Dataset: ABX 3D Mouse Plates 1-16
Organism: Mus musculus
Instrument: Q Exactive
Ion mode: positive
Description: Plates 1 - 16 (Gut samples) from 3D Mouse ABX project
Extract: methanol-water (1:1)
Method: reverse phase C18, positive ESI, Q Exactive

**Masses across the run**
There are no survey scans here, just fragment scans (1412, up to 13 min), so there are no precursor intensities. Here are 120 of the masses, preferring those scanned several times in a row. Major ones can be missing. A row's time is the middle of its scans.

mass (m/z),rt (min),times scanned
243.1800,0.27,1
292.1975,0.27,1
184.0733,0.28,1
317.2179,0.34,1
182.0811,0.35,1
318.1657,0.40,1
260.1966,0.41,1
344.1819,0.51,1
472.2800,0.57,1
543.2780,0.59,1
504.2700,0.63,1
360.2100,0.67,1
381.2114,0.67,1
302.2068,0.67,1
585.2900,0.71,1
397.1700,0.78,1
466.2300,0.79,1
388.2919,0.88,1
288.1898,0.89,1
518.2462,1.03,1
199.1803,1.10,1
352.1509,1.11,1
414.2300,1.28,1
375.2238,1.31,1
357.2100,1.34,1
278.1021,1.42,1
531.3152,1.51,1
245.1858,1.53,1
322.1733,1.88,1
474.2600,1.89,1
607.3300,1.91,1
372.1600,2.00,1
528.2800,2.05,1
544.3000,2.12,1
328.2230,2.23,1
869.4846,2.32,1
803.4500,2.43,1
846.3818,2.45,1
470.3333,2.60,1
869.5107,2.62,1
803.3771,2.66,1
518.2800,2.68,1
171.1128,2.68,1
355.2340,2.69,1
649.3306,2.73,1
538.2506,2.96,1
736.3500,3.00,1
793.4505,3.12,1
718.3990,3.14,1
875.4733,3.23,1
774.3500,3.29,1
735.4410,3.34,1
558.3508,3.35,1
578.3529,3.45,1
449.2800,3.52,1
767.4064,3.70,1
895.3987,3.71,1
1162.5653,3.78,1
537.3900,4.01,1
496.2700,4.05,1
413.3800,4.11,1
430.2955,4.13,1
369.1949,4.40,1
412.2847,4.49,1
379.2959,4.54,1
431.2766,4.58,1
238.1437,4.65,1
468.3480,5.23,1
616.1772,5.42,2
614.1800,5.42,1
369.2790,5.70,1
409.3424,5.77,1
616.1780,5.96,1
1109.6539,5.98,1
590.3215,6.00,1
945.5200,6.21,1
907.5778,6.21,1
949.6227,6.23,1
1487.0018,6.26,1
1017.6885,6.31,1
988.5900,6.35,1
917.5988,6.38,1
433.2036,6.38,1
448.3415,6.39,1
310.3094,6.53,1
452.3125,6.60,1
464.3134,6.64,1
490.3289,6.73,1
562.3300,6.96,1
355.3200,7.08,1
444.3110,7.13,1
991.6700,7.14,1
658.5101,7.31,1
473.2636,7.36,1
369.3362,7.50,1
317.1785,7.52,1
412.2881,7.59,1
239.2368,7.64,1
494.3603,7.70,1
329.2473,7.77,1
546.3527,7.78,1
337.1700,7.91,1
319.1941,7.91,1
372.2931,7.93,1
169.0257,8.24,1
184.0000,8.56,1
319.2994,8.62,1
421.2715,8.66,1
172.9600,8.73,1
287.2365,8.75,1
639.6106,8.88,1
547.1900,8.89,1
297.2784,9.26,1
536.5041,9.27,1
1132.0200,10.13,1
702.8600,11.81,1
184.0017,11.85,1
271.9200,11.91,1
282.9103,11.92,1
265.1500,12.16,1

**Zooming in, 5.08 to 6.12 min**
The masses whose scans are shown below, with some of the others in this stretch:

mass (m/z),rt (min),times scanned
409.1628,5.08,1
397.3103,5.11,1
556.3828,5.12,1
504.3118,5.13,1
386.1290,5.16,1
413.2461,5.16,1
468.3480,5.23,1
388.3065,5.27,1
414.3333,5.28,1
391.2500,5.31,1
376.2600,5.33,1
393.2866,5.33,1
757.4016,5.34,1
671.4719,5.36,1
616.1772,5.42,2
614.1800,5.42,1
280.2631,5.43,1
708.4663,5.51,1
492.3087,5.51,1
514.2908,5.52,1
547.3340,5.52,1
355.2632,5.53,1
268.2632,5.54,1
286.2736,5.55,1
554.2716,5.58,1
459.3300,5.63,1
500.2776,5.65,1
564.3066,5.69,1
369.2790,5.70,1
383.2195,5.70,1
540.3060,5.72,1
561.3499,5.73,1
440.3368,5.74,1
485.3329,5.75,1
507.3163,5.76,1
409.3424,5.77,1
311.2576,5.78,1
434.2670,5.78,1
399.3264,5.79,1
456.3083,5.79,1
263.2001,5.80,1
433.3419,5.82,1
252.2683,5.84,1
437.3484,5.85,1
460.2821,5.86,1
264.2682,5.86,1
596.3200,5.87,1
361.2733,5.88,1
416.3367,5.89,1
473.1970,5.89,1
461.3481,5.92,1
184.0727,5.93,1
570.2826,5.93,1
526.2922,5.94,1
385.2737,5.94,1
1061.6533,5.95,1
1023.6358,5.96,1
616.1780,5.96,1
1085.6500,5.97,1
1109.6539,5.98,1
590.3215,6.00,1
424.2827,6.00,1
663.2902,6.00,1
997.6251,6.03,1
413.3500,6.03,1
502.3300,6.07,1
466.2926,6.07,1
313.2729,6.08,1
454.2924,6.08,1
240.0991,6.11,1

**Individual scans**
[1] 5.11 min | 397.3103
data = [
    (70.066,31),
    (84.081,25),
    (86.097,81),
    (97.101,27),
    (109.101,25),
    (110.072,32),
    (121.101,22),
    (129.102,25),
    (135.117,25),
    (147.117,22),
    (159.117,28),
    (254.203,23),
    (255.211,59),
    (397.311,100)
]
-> Small ions: 159.117 C12H15+, 147.117 C11H15+, 135.117 C10H15+, 121.101 C9H13+, 110.072 C5H8N3+, 109.101 C8H13+, 97.101 C7H13+, 86.097 C5H12N+, 84.081 C5H10N+, 70.066 C4H8N+.

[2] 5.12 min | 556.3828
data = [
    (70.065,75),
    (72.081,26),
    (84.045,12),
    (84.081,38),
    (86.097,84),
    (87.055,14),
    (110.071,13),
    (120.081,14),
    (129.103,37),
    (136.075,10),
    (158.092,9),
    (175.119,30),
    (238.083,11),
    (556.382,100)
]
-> Ion formula probably C26H50N7O6+. This scan alone may not settle the call. Estimated probability 0.83.
Annotated peaks:
  70.065 C4H8N+
  72.081 C4H10N+
  84.045 C4H6NO+
  84.081 C5H10N+
  86.097 C5H12N+
  87.055 C3H7N2O+
  110.071 C5H8N3+
  120.081 C8H10N+
  136.075 C8H10NO+
  158.092 C6H12N3O2+
  175.119 C6H15N4O2+
  556.382 precursor

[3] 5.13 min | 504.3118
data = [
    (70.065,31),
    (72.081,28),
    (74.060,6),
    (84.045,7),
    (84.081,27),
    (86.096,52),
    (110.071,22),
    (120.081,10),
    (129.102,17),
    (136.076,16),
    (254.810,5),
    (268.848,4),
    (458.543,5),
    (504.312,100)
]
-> C27H47NNaO4S+; most likely C27H47NO4S as [M+Na]+. No structure assigned. Estimated probability 0.89. Class: Steroids and steroid derivatives. This ion alone may not settle the call.
Annotated peaks:
  70.065 C4H8N+
  72.081 C4H10N+
  74.060 C3H8NO+
  84.045 C4H6NO+
  84.081 C5H10N+
  86.096 C5H12N+
  120.081 C8H10N+
  136.076 C8H10NO+
  504.312 precursor

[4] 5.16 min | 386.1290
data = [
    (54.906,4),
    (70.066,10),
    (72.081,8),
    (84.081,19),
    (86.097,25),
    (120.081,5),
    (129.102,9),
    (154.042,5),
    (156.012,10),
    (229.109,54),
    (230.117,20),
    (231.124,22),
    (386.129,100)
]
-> C18H20N5O3S+; most likely C18H19N5O3S as [M+H]+. No structure assigned. Estimated probability 0.76.
Annotated peaks:
  70.066 C4H8N+
  72.081 C4H10N+
  84.081 C5H10N+
  86.097 C5H12N+
  120.081 C8H10N+
  156.012 C6H6NO2S+
  229.109 C12H13N4O+
  230.117 C12H14N4O+•
  231.124 C12H15N4O+
  386.129 precursor
Ranked candidates for C18H19N5O3S [M+H]+:
  0.29 Nc1ccc(S(=O)(=O)Nc2nc3ccccc3nc2N2CCOCC2)cc1
  0.71 not listed

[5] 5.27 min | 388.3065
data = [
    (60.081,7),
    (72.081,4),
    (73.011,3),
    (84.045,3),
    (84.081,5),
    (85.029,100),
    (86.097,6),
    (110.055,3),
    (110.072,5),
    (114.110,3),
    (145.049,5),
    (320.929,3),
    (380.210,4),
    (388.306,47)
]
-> acylcarnitine; CAR 14:0;O; C21H41NO5; [M+H]+.
Annotated peaks:
  60.081 C3H10N+
  84.081 C5H10N+
  85.029 C4H5O2+
  86.097 C5H12N+
  145.049 C6H9O4+
  388.306 precursor

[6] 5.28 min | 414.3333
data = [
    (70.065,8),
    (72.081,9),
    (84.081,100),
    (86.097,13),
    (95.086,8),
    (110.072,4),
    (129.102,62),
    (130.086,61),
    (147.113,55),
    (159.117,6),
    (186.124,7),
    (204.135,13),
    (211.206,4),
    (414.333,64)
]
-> C22H44N3O4+; most likely C22H43N3O4 as [M+H]+. No structure assigned. Estimated probability 0.95. Class: Carboxylic acids and derivatives.
Annotated peaks:
  70.065 C4H8N+
  72.081 C4H10N+
  84.081 C5H10N+
  86.097 C5H12N+
  95.086 C7H11+
  130.086 C6H12NO2+
  147.113 C6H15N2O2+
  159.117 C12H15+
  186.124 C8H16N3O2+
  204.135 C8H18N3O3+
  414.333 precursor
Ranked candidates for C22H43N3O4 [M+H]+:
  0.22 CCCCCCCCCCCCCC(=O)NCC(=O)NC(CCCCN)C(=O)O (in silico)
  0.78 not listed

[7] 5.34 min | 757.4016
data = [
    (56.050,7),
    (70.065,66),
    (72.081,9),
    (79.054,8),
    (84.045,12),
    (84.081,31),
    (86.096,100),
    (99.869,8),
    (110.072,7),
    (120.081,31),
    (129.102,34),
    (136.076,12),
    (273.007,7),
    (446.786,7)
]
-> Small ions: 136.076 C8H10NO+, 120.081 C8H10N+, 110.072 C5H8N3+, 86.096 C5H12N+, 84.081 C5H10N+, 84.045 C4H6NO+, 79.054 C6H7+, 72.081 C4H10N+, 70.065 C4H8N+, 56.050 C3H6N+. Formula candidates: C39H57N4O11+ 0.08.

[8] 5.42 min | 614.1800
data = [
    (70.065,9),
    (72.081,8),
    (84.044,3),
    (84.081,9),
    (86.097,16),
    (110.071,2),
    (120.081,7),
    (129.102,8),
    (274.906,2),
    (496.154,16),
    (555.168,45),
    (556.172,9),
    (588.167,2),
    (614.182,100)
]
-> Small ions: 120.081 C8H10N+, 110.071 C5H8N3+, 86.097 C5H12N+, 84.081 C5H10N+, 84.044 C4H6NO+, 72.081 C4H10N+, 70.065 C4H8N+.

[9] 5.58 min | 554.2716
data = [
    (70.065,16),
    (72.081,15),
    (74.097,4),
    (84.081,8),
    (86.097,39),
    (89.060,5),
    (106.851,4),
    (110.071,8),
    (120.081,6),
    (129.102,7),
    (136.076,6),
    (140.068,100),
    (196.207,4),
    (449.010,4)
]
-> Small ions: 136.076 C8H10NO+, 120.081 C8H10N+, 110.071 C5H8N3+, 89.060 C4H9O2+, 86.097 C5H12N+, 84.081 C5H10N+, 72.081 C4H10N+, 70.065 C4H8N+.

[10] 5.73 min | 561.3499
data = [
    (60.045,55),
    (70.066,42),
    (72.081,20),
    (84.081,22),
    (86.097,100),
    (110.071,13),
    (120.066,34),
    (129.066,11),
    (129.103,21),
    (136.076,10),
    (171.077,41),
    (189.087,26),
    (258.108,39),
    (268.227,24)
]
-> Small ions: 171.077 C7H11N2O3+, 136.076 C8H10NO+, 129.066 C5H9N2O2+, 120.066 C4H10NO3+, 110.071 C5H8N3+, 86.097 C5H12N+, 84.081 C5H10N+, 72.081 C4H10N+, 70.066 C4H8N+, 60.045 C2H6NO+. Formula candidates: C26H49N4O9+ 0.24.

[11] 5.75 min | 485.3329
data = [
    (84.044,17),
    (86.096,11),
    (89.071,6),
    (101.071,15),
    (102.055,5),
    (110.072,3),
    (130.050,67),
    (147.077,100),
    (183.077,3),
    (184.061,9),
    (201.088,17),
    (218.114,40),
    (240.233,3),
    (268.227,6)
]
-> C24H45N4O6+; most likely C24H44N4O6 as [M+H]+. No structure assigned. Estimated probability 0.95. Class: Carboxylic acids and derivatives.
Annotated peaks:
  84.044 C4H6NO+
  86.096 C5H12N+
  89.071 C3H9N2O+
  101.071 C4H9N2O+
  102.055 C4H8NO2+
  130.050 C5H8NO3+
  147.077 C5H11N2O3+
  184.061 C8H10NO4+
  201.088 C8H13N2O4+
  218.114 C8H16N3O4+
  268.227 C16H30NO2+
Ranked candidates for C24H44N4O6 [M+H]+:
  0.49 CCCCCCCCCCCCCC(=O)NCC(=O)NC(C)C(=O)NC(CCC(N)=O)C(=O)O
  0.51 not listed

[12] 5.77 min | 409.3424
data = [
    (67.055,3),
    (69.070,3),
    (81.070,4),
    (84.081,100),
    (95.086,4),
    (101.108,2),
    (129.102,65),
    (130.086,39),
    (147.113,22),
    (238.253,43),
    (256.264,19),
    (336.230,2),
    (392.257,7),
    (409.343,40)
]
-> [M+H]+ of C24H44N2O3. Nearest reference: FA 18:2 amide of lysine; the fit is partial. Belongs to N-acyl amide.
Annotated peaks:
  67.055 C5H7+
  69.070 C5H9+
  81.070 C6H9+
  84.081 C5H10N+
  95.086 C7H11+
  101.108 C5H13N2+
  130.086 C6H12NO2+
  147.113 C6H15N2O2+
  409.343 precursor

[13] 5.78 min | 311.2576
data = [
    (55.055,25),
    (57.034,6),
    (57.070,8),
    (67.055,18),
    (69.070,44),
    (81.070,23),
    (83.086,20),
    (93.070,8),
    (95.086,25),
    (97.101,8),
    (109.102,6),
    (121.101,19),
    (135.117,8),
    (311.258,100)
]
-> The ion is C19H35O3+. Estimated probability 1.00. Class: Fatty Acyls.
Annotated peaks:
  55.055 C4H7+
  57.034 C3H5O+
  57.070 C4H9+
  67.055 C5H7+
  69.070 C5H9+
  81.070 C6H9+
  83.086 C6H11+
  93.070 C7H9+
  95.086 C7H11+
  97.101 C7H13+
  109.102 C8H13+
  121.101 C9H13+
  135.117 C10H15+
  311.258 precursor

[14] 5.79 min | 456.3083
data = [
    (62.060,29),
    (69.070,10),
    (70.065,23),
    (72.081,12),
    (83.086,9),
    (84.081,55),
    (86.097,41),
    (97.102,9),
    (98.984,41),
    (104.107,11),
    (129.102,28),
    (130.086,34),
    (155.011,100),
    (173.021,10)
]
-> Ion formula probably C26H43NNaO4+. This ion alone may not settle the call. Estimated probability 0.69.
Annotated peaks:
  62.060 C2H8NO+
  69.070 C5H9+
  70.065 C4H8N+
  72.081 C4H10N+
  83.086 C6H11+
  84.081 C5H10N+
  86.097 C5H12N+
  97.102 C7H13+
  104.107 C5H14NO+
  130.086 C6H12NO2+
  173.021 C8H6NaO3+

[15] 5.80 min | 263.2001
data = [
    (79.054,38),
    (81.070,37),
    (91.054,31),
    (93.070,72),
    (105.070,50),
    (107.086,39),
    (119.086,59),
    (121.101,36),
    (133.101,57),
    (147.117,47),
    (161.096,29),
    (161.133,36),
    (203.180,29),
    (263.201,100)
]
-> The ion is C17H27O2+. Estimated probability 1.00.
Annotated peaks:
  79.054 C6H7+
  81.070 C6H9+
  91.054 C7H7+
  93.070 C7H9+
  105.070 C8H9+
  107.086 C8H11+
  119.086 C9H11+
  121.101 C9H13+
  133.101 C10H13+
  147.117 C11H15+
  161.096 C11H13O+
  161.133 C12H17+
  203.180 C15H23+ (C2H4O2 lost)
  263.201 precursor

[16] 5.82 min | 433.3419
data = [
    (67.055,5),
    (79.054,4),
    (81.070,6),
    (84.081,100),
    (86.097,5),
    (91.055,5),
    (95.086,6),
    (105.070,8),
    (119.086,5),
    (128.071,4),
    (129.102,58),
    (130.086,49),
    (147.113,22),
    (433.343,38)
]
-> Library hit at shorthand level: FA 20:4 amide of lysine | C26H44N2O3 | [M+H]+. Belongs to N-acyl amide.
Annotated peaks:
  67.055 C5H7+
  79.054 C6H7+
  81.070 C6H9+
  84.081 C5H10N+
  91.055 C7H7+
  95.086 C7H11+
  105.070 C8H9+
  119.086 C9H11+
  128.071 C6H10NO2+
  130.086 C6H12NO2+
  147.113 C6H15N2O2+
  433.343 precursor

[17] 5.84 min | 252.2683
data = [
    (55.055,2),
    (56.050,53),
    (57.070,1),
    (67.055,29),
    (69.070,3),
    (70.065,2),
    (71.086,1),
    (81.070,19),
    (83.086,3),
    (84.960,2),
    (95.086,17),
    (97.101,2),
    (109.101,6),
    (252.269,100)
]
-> The ion is C17H34N+. Estimated probability 0.99.
Annotated peaks:
  56.050 C3H6N+
  67.055 C5H7+
  69.070 C5H9+
  81.070 C6H9+
  83.086 C6H11+
  95.086 C7H11+
  109.101 C8H13+
  252.269 precursor

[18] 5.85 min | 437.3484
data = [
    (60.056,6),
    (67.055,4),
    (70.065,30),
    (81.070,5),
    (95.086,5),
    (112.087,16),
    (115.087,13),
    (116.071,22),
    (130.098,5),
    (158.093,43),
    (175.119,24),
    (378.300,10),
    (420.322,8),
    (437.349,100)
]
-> C24H45N4O3+; most likely C24H44N4O3 as [M+H]+. No structure assigned. Estimated probability 0.99. Class: Carboxylic acids and derivatives.
Annotated peaks:
  67.055 C5H7+
  70.065 C4H8N+
  81.070 C6H9+
  95.086 C7H11+
  112.087 C5H10N3+
  115.087 C5H11N2O+
  116.071 C5H10NO2+
  130.098 C5H12N3O+
  158.093 C6H12N3O2+
  175.119 C6H15N4O2+
  378.300 C23H40NO3+ (CH5N3 lost)
  420.322 C24H42N3O3+ (NH3 lost)
  437.349 precursor

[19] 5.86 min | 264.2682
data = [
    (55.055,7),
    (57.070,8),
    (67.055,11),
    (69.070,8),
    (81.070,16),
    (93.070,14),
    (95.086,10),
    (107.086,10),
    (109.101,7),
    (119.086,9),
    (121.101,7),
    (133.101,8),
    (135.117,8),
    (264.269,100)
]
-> Ion formula probably C18H34N+. Estimated probability 0.72.
Annotated peaks:
  55.055 C4H7+
  57.070 C4H9+
  67.055 C5H7+
  69.070 C5H9+
  81.070 C6H9+
  93.070 C7H9+
  95.086 C7H11+
  107.086 C8H11+
  109.101 C8H13+
  119.086 C9H11+
  121.101 C9H13+
  133.101 C10H13+
  135.117 C10H15+
  264.269 precursor

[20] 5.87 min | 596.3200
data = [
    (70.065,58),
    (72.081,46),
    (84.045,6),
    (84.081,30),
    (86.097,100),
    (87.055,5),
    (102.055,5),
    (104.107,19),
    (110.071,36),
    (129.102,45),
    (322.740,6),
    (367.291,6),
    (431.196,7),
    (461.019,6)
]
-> Ion formula probably C27H51NO11P+. This ion alone may not settle the call. Estimated probability 0.50.

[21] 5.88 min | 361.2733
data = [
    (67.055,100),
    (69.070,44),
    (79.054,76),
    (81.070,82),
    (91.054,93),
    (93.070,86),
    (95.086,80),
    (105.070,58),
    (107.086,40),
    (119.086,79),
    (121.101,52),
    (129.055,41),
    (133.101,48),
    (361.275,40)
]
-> The ion is C23H37O3+. Estimated probability 1.00.
Annotated peaks:
  67.055 C5H7+
  69.070 C5H9+
  79.054 C6H7+
  81.070 C6H9+
  91.054 C7H7+
  93.070 C7H9+
  95.086 C7H11+
  105.070 C8H9+
  107.086 C8H11+
  119.086 C9H11+
  121.101 C9H13+
  129.055 C6H9O3+
  133.101 C10H13+
  361.275 precursor

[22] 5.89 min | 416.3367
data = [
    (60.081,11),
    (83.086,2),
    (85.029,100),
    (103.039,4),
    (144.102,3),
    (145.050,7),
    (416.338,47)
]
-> [M+H]+ of CAR 16:0;O, C23H45NO5 (rule-based lipid annotation).
Annotated peaks:
  60.081 C3H10N+
  85.029 C4H5O2+
  145.050 C6H9O4+
  416.338 precursor

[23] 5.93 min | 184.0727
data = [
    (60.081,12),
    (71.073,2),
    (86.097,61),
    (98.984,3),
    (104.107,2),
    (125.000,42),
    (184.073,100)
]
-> The ion is C5H15NO4P+. Estimated probability 1.00.
Annotated peaks:
  60.081 C3H10N+
  86.097 C5H12N+ (H3PO4 lost)
  98.984 H4O4P+ (C5H11N lost)
  125.000 C2H6O4P+ (C3H9N lost)
  184.073 precursor

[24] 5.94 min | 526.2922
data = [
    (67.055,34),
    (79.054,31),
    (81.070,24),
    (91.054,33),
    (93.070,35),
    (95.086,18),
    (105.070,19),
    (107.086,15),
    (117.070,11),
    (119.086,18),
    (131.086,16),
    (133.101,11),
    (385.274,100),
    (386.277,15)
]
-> LPE 22:6, C27H44NO7P, [M+H]+; lysophosphatidylethanolamine by its class-specific fragments.
Annotated peaks:
  67.055 C5H7+
  79.054 C6H7+
  81.070 C6H9+
  91.054 C7H7+
  93.070 C7H9+
  95.086 C7H11+
  105.070 C8H9+
  107.086 C8H11+
  117.070 C9H9+
  119.086 C9H11+
  131.086 C10H11+
  133.101 C10H13+
  385.274 C25H37O3+

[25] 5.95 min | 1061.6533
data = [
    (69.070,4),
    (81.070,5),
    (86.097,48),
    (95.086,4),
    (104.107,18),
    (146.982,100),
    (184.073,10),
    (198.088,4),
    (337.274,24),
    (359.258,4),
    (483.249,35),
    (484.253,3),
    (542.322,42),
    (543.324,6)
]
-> The ion is C52H100N2NaO14P2+. Estimated probability 0.90. Class: Glycerophospholipids.
Annotated peaks:
  81.070 C6H9+
  86.097 C5H12N+
  95.086 C7H11+
  104.107 C5H14NO+
  146.982 C2H5NaO4P+

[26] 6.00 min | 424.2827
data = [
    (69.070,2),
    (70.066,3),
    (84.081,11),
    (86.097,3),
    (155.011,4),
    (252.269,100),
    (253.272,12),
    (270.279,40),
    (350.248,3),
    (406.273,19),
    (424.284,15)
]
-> Level 3: related to LPE O-16:1, with -CH2 (-14.0157 Da). (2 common, 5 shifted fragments) So [M+H]+ of C20H42NO6P. Most simply one CH2 fewer (demethylated form or lower homolog), position undetermined. The scaffold is a hypothesis.
Annotated peaks:
  69.070 C5H9+
  70.066 C4H8N+
  84.081 C5H10N+
  155.011 C3H8O5P+
  252.269 C17H34N+
  270.279 C17H36NO+
  406.273 C20H41NO5P+ (H2O lost)
  424.284 precursor

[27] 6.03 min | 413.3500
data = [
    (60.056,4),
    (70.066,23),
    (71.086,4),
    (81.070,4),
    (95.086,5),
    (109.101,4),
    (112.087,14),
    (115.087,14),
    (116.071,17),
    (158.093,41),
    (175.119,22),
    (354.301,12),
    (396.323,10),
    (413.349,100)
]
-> [M+H]+ of C16:0 N-Acyl Arginine (C22H44N4O3); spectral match. CCCCCCCCCCCCCCCC(=O)NC(CCCNC(=N)N)C(=O)O Branching and double-bond position are not determined by this spectrum.
Annotated peaks:
  70.066 C4H8N+
  71.086 C5H11+
  81.070 C6H9+
  95.086 C7H11+
  109.101 C8H13+
  112.087 C5H10N3+
  115.087 C5H11N2O+
  116.071 C5H10NO2+
  158.093 C6H12N3O2+
  175.119 C6H15N4O2+
  354.301 C21H40NO3+ (CH5N3 lost)
  396.323 C22H42N3O3+ (NH3 lost)
  413.349 precursor

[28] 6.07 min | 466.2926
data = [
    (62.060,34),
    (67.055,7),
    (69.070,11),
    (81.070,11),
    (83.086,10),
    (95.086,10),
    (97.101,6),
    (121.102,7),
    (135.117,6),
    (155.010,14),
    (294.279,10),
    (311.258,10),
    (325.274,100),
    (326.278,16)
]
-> LPE 17:1, C22H44NO7P, [M+H]+; lysophosphatidylethanolamine by its class-specific fragments.
Annotated peaks:
  62.060 C2H8NO+
  67.055 C5H7+
  69.070 C5H9+
  81.070 C6H9+
  83.086 C6H11+
  95.086 C7H11+
  97.101 C7H13+
  121.102 C9H13+
  135.117 C10H15+
  155.010 C3H8O5P+
  294.279 C19H36NO+
  311.258 C19H35O3+
  325.274 C20H37O3+

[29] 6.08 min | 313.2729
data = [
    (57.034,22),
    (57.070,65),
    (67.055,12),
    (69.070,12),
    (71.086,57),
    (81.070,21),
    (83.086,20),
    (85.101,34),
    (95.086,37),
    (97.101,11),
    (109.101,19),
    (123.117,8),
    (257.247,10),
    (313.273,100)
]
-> The ion is C19H37O3+. Estimated probability 1.00. Class: Glycerolipids. Possibly formed in the source.
Annotated peaks:
  57.034 C3H5O+
  57.070 C4H9+
  67.055 C5H7+
  69.070 C5H9+
  71.086 C5H11+
  81.070 C6H9+
  83.086 C6H11+
  85.101 C6H13+
  95.086 C7H11+
  97.101 C7H13+
  109.101 C8H13+
  123.117 C9H15+
  257.247 C16H33O2+ (C3H4O lost)
  313.273 precursor

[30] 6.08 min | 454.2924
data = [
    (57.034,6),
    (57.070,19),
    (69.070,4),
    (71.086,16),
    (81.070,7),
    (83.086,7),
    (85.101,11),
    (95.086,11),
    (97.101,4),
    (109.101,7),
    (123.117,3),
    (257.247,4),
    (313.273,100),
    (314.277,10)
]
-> LPE 16:0, C21H44NO7P, [M+H]+; lysophosphatidylethanolamine by its class-specific fragments.
Annotated peaks:
  57.034 C3H5O+
  57.070 C4H9+
  71.086 C5H11+
  81.070 C6H9+
  83.086 C6H11+
  85.101 C6H13+
  95.086 C7H11+
  109.101 C8H13+
  313.273 C19H37O3+

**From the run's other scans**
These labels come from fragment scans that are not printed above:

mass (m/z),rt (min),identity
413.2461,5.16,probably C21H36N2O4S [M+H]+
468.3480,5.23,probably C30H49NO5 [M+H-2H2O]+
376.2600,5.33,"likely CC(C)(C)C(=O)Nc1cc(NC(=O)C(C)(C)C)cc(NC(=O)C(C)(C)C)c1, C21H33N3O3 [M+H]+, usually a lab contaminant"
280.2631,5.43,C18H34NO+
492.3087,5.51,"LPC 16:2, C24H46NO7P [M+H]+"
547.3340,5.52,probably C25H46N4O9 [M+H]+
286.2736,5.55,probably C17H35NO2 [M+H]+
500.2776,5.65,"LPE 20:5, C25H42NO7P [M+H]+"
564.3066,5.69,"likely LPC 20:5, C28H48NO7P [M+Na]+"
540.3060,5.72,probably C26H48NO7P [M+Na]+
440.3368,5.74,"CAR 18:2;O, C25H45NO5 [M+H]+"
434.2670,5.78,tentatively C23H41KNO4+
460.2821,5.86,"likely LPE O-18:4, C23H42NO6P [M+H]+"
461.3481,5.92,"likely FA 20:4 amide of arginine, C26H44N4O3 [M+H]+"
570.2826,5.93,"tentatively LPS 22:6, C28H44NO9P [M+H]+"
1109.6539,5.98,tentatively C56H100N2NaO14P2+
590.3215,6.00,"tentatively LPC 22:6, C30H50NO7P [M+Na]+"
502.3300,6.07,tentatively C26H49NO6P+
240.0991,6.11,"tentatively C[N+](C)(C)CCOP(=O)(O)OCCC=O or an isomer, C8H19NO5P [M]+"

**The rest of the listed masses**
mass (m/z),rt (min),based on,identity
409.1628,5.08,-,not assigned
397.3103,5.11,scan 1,not assigned
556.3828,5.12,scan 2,tentatively C26H50N7O6+
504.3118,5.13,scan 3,probably C27H47NO4S [M+Na]+
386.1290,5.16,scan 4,probably C18H19N5O3S [M+H]+
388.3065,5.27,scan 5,"CAR 14:0;O, C21H41NO5 [M+H]+"
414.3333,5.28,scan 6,probably C22H43N3O4 [M+H]+
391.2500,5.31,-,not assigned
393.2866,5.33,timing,"probably [M+NH4]+ of the molecule that gives 376.2600 (C21H33N3O3), usually a lab contaminant"
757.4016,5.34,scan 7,not assigned
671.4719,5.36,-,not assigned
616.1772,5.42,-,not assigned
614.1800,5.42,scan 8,not assigned
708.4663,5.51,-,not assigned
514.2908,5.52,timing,probably [M+Na]+ of the molecule that gives 492.3087 (LPC 16:2)
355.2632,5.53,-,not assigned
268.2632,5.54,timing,probably [M+H-H2O]+ of the molecule that gives 286.2736 (C17H35NO2)
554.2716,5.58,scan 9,not assigned
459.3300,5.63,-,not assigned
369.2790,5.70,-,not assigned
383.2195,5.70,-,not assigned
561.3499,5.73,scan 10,not assigned
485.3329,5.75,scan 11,probably C24H44N4O6 [M+H]+
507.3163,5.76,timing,probably [M+Na]+ of the molecule that gives 485.3329 (C24H44N4O6)
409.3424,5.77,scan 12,"tentatively FA 18:2 amide of lysine or an isomer, C24H44N2O3 [M+H]+"
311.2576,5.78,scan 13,C19H35O3+
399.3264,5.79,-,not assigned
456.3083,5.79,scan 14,tentatively C26H43NNaO4+
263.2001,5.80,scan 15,C17H27O2+
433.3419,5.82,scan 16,"putatively FA 20:4 amide of lysine, C26H44N2O3 [M+H]+"
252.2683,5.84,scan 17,C17H34N+
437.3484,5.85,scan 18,probably C24H44N4O3 [M+H]+
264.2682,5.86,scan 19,tentatively C18H34N+
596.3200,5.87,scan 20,tentatively C27H51NO11P+
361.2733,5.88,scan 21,C23H37O3+
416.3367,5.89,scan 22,"CAR 16:0;O, C23H45NO5 [M+H]+"
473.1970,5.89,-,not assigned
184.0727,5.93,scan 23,C5H15NO4P+
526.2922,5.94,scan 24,"LPE 22:6, C27H44NO7P [M+H]+"
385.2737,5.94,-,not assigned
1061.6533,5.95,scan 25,C52H100N2NaO14P2+
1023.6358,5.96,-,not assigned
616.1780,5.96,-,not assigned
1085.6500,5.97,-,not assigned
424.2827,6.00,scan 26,probably C20H42NO6P [M+H]+
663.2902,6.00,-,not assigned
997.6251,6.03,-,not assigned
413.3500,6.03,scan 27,"putatively C16:0 N-Acyl Arginine or an isomer, C22H44N4O3 [M+H]+"
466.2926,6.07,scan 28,"LPE 17:1, C22H44NO7P [M+H]+"
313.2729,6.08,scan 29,C19H37O3+
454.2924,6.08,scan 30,"LPE 16:0, C21H44NO7P [M+H]+"

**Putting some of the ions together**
- At 5.33 min, 2 masses probably come from one molecule, likely CC(C)(C)C(=O)Nc1cc(NC(=O)C(C)(C)C)cc(NC(=O)C(C)(C)C)c1 (C21H33N3O3), usually a lab contaminant: 376.2600 [M+H]+ and 393.2866 [M+NH4]+.
- At 5.51 min, 2 masses probably come from one molecule, LPC 16:2 (C24H46NO7P): 492.3087 [M+H]+ and 514.2908 [M+Na]+.
- At 5.55 min, 2 masses probably come from one molecule, C17H35NO2: 286.2736 [M+H]+ and 268.2632 [M+H-H2O]+.
- At 5.75 min, 2 masses probably come from one molecule, C24H44N4O6: 485.3329 [M+H]+ and 507.3163 [M+Na]+.